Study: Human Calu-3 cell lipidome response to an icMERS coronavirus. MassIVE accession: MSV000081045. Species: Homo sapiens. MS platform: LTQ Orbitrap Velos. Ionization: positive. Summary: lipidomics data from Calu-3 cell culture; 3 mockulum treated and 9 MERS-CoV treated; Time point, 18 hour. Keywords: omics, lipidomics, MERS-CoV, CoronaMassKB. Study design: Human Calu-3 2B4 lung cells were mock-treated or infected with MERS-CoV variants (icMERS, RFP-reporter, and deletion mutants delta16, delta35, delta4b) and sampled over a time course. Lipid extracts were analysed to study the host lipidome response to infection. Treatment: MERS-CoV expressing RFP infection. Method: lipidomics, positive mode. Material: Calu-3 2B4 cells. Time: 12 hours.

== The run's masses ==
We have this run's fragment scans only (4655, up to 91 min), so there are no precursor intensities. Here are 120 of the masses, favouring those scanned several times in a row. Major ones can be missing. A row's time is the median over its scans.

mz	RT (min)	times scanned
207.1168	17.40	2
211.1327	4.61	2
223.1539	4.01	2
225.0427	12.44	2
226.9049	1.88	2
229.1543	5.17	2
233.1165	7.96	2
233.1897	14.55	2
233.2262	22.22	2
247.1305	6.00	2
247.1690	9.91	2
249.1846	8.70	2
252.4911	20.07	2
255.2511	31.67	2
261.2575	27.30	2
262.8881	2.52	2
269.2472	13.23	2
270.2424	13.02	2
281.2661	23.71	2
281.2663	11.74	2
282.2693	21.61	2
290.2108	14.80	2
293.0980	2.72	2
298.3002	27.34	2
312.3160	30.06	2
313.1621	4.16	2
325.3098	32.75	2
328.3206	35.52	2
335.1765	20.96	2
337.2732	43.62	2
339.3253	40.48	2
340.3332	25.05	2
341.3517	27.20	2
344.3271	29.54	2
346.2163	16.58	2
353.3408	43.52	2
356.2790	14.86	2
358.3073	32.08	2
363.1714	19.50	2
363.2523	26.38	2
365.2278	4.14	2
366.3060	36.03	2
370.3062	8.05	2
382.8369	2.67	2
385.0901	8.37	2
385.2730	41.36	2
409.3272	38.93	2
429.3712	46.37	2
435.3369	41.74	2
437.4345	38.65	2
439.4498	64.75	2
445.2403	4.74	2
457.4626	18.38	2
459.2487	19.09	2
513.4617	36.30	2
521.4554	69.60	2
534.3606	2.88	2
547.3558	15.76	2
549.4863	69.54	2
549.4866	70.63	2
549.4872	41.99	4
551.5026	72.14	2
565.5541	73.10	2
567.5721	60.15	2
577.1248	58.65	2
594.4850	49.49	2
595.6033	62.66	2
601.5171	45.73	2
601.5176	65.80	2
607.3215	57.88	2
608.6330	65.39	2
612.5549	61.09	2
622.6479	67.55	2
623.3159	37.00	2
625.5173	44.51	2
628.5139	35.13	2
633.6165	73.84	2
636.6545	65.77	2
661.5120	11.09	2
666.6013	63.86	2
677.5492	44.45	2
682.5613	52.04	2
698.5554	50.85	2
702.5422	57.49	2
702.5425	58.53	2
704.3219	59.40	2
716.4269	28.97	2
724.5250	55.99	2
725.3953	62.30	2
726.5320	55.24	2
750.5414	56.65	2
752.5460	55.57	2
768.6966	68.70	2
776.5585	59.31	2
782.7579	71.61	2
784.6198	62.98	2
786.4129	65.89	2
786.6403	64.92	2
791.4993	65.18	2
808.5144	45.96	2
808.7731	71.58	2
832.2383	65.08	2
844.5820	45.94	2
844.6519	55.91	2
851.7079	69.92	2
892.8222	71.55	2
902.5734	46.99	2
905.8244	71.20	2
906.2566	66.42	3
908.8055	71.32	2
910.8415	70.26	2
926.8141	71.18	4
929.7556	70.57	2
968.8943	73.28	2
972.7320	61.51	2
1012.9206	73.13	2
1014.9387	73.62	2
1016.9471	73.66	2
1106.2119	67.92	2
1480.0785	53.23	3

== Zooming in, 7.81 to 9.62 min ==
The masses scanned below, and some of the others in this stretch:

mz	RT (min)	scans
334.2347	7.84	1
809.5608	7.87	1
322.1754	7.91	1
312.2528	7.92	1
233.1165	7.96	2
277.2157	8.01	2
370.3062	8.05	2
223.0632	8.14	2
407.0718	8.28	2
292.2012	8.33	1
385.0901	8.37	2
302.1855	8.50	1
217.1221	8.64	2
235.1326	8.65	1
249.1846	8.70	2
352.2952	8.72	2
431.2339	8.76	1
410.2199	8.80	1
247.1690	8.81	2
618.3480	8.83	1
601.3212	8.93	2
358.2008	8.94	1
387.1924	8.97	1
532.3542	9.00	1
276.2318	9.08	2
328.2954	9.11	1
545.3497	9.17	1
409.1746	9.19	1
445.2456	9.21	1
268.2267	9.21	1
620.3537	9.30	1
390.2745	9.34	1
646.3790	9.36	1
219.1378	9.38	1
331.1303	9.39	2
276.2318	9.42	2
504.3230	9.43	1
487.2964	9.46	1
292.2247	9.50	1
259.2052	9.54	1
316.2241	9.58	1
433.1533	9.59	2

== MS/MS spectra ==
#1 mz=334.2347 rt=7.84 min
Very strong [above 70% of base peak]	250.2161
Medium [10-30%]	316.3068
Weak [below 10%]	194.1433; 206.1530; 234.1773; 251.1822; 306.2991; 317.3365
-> The ion is C18H33NNaO3+. Another ion of the same compound would help confirm this.
Peak assignments: 250.2161 C16H28NO+ loss of C2H5NaO2

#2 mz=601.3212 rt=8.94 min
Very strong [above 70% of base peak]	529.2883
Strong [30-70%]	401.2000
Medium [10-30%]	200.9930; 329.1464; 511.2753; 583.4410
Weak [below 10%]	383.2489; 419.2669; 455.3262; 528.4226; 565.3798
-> The ion is C30H49O12+. This scan alone may not settle the call. Much of the strong signal is not assigned to this ion.

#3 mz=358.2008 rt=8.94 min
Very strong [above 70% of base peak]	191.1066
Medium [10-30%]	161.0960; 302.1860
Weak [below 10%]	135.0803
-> [M+NH4]+ of C21H24O4, probably Bisphenol A diglycidyl ether, CC(C)(c1ccc(OCC2CO2)cc1)c1ccc(OCC2CO2)cc1.
Chance of each structure for C21H24O4 [M+NH4]+: Bisphenol A diglycidyl ether, CC(C)(c1ccc(OCC2CO2)cc1)c1ccc(OCC2CO2)cc1 (86%) | CC(C)(c1ccc(OCC2CO2)cc1)c1ccc(OC2COC2)cc1 (3%) | something else (11%)
Peak assignments: 191.1066 C12H15O2+ from *C(C)(C)c1ccc(OCC2CO2)cc1 | 161.0960 C11H13O+ loss of C10H15NO3 | 135.0803 C9H11O+

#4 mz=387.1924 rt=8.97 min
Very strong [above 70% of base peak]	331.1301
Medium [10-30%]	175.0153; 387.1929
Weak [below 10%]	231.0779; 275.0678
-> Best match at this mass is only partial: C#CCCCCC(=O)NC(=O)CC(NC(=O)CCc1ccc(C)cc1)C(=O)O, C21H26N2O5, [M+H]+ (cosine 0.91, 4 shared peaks). Tentative formulas, best first: C19H32O6P+ 0.57; C24H28NaO3+ 0.09. Under C19H32O6P+: fragments: 331.1301 C15H24O6P+, 275.0678 C11H16O6P+, 231.0779 C10H16O4P+, 175.0153 C6H8O4P+. Mass differences fit C4H8 to 331.1301.

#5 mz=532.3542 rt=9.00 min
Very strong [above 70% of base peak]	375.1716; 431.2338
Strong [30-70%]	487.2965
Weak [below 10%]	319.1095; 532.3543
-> Tentative formulas, best first: C31H51NO4P+ 0.28. Mass differences fit C2H7N to 487.2965.

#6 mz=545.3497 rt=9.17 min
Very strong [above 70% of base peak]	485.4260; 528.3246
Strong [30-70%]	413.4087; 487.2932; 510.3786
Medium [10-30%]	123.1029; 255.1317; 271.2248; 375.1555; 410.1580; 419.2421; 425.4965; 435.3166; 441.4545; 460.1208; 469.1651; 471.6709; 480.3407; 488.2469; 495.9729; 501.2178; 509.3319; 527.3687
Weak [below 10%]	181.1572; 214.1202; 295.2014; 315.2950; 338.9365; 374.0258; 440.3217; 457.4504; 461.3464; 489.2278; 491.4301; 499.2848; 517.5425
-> Best ion formula, uncertain: C31H50N2O4P+. Another ion of the same compound would help confirm this. Much of the strong signal is not assigned to this ion.

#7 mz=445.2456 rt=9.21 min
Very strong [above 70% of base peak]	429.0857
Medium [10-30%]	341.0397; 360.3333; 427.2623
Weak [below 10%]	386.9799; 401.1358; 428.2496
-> Reads as siloxane background ion. This scan alone may not settle the call.

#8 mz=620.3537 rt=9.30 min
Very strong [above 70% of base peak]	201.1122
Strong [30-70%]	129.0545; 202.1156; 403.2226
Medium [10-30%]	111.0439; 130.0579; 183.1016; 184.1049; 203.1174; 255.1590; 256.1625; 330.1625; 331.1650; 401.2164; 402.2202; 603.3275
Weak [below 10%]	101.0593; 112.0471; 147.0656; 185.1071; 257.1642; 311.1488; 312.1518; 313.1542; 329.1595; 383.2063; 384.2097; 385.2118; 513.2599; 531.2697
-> Mass differences fit NH3 to 603.3275. Fragments with one fitting formula: 129.0545 C6H9O3+, 111.0439 C6H7O2+.

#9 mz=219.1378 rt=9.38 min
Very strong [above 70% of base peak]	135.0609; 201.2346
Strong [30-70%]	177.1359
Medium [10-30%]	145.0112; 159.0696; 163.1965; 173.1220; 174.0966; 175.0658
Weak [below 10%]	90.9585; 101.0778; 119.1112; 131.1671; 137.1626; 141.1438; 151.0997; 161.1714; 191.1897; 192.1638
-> The ion is C14H19O2+. This scan alone may not settle the call. Much of the strong signal is not assigned to this ion.

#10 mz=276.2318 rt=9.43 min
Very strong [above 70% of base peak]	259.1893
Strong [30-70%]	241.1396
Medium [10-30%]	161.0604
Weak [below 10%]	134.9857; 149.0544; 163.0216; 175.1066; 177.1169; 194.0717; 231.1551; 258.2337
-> Best ion formula, uncertain: C18H30NO+. This scan alone may not settle the call. Much of the strong signal is not assigned to this ion.

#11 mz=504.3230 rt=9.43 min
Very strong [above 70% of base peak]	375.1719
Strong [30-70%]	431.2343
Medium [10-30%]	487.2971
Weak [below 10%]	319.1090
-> Best ion formula, uncertain: C29H47NO4P+.
Chance of each structure for C29H43O4P [M+NH4]+: CC(C)(C)c1cc2c(c(C(C)(C)C)c1)OP(=O)(O)Oc1c(cc(C(C)(C)C)cc1C(C)(C)C)C2 (47%) | something else (53%)
Peak assignments: 487.2971 C29H44O4P+ loss of NH3 | 431.2343 C25H36O4P+ loss of C4H11N | 375.1719 C21H28O4P+ loss of C8H19N | 319.1090 C17H20O4P+ loss of C12H27N

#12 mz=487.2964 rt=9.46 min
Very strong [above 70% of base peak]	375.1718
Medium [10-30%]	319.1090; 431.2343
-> [M+H]+ of C29H43O4P; best candidate, uncertain: CC(C)(C)c1cc2c(c(C(C)(C)C)c1)OP(=O)(O)Oc1c(cc(C(C)(C)C)cc1C(C)(C)C)C2.
Chance of each structure for C29H43O4P [M+H]+: CC(C)(C)c1cc2c(c(C(C)(C)C)c1)OP(=O)(O)Oc1c(cc(C(C)(C)C)cc1C(C)(C)C)C2 (54%) | CC(C)(C)c1ccc2c(C(C)(C)C)c1Cc1c(C(C)(C)C)ccc(c1C(C)(C)C)OP(=O)(O)O2 (4%) | COP1(=O)Oc2c(cc(C(C)(C)C)cc2C(C)(C)C)-c2cc(C(C)(C)C)cc(C(C)(C)C)c2O1 (4%) | CC(C)(C)c1cc2c(c(C(C)(C)C)c1)Cc1c(cc(C(C)(C)C)cc1C(C)(C)C)OP(=O)(O)O2 (4%) | something else (34%)
Peak assignments: 431.2343 C25H36O4P+ loss of C4H8 | 375.1718 C21H28O4P+ loss of C8H16 | 319.1090 C17H20O4P+ loss of C12H24

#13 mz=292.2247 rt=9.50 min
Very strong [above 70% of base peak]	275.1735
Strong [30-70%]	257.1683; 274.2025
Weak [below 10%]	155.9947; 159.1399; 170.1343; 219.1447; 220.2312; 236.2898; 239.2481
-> Best ion formula, uncertain: C16H31NNaO2+. Another ion of the same compound would help confirm this. Much of the strong signal is not assigned to this ion.

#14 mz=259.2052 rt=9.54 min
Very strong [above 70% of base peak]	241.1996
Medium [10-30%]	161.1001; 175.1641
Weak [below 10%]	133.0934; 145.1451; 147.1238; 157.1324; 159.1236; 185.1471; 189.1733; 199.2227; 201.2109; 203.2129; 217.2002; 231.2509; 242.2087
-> Best ion formula, uncertain: C18H27O+. This scan alone may not settle the call. Much of the strong signal is not assigned to this ion.

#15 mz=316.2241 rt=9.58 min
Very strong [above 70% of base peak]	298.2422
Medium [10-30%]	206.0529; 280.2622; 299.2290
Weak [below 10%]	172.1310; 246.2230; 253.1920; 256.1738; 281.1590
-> Best ion formula, uncertain: C18H31NNaO2+. Another ion of the same compound would help confirm this. Much of the strong signal is not assigned to this ion.

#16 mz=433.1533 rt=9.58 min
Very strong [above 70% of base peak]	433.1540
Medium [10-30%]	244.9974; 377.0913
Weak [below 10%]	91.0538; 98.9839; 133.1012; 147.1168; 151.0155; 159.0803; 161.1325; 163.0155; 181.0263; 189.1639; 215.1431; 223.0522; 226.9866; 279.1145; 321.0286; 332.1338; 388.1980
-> Tentative formulas, best first: C19H31O7P2+ 0.27. Mass differences fit C4H8 to 377.0913. Fragments with one fitting formula: 161.1325 C12H17+, 147.1168 C11H15+.

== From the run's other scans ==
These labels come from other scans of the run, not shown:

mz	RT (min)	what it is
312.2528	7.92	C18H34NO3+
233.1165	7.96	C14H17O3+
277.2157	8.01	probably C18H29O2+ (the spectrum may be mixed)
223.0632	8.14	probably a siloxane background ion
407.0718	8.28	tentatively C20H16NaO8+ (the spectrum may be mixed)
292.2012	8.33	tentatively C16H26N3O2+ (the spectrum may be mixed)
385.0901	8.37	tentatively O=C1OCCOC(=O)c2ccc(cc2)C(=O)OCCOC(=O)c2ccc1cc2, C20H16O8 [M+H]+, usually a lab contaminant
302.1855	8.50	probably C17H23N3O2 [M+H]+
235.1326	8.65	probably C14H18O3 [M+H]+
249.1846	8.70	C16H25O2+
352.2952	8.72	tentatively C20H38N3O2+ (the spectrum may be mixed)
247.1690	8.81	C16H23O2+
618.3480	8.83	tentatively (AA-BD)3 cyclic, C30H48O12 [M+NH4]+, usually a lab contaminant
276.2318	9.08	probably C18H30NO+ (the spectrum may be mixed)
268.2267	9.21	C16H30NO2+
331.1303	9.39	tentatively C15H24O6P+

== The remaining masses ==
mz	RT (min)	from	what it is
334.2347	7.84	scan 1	probably C18H33NNaO3+
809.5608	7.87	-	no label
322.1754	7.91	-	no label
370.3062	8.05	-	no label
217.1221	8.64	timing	probably [M+H-H2O]+ of the molecule that gives 235.1326 (C14H18O3)
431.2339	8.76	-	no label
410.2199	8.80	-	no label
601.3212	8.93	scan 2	probably C30H49O12+ (the spectrum may be mixed)
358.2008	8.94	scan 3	likely Bisphenol A diglycidyl ether, C21H24O4 [M+NH4]+, usually a lab contaminant
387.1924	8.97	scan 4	no label
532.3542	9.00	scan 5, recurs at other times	no label (perhaps background, or a peak's tail)
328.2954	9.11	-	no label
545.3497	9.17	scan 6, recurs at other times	tentatively C31H50N2O4P+ (the spectrum may be mixed) (perhaps background, or a peak's tail)
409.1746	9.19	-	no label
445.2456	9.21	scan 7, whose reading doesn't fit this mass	no label
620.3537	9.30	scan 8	no label
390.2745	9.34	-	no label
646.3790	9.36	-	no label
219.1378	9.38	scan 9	probably C14H19O2+ (the spectrum may be mixed)
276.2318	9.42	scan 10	tentatively C18H30NO+ (the spectrum may be mixed)
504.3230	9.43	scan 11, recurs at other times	tentatively C29H47NO4P+ (perhaps background, or a peak's tail)
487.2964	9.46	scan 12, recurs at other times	tentatively CC(C)(C)c1cc2c(c(C(C)(C)C)c1)OP(=O)(O)Oc1c(cc(C(C)(C)C)cc1C(C)(C)C)C2, C29H43O4P [M+H]+, usually a lab contaminant (perhaps background, or a peak's tail)
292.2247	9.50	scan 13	tentatively C16H31NNaO2+ (the spectrum may be mixed)
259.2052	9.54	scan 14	tentatively C18H27O+ (the spectrum may be mixed)
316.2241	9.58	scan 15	tentatively C18H31NNaO2+ (the spectrum may be mixed)
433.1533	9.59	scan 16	no label

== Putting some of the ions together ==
- At 8.65 min, 2 masses probably come from one molecule, C14H18O3: 235.1326 [M+H]+ and 217.1221 [M+H-H2O]+.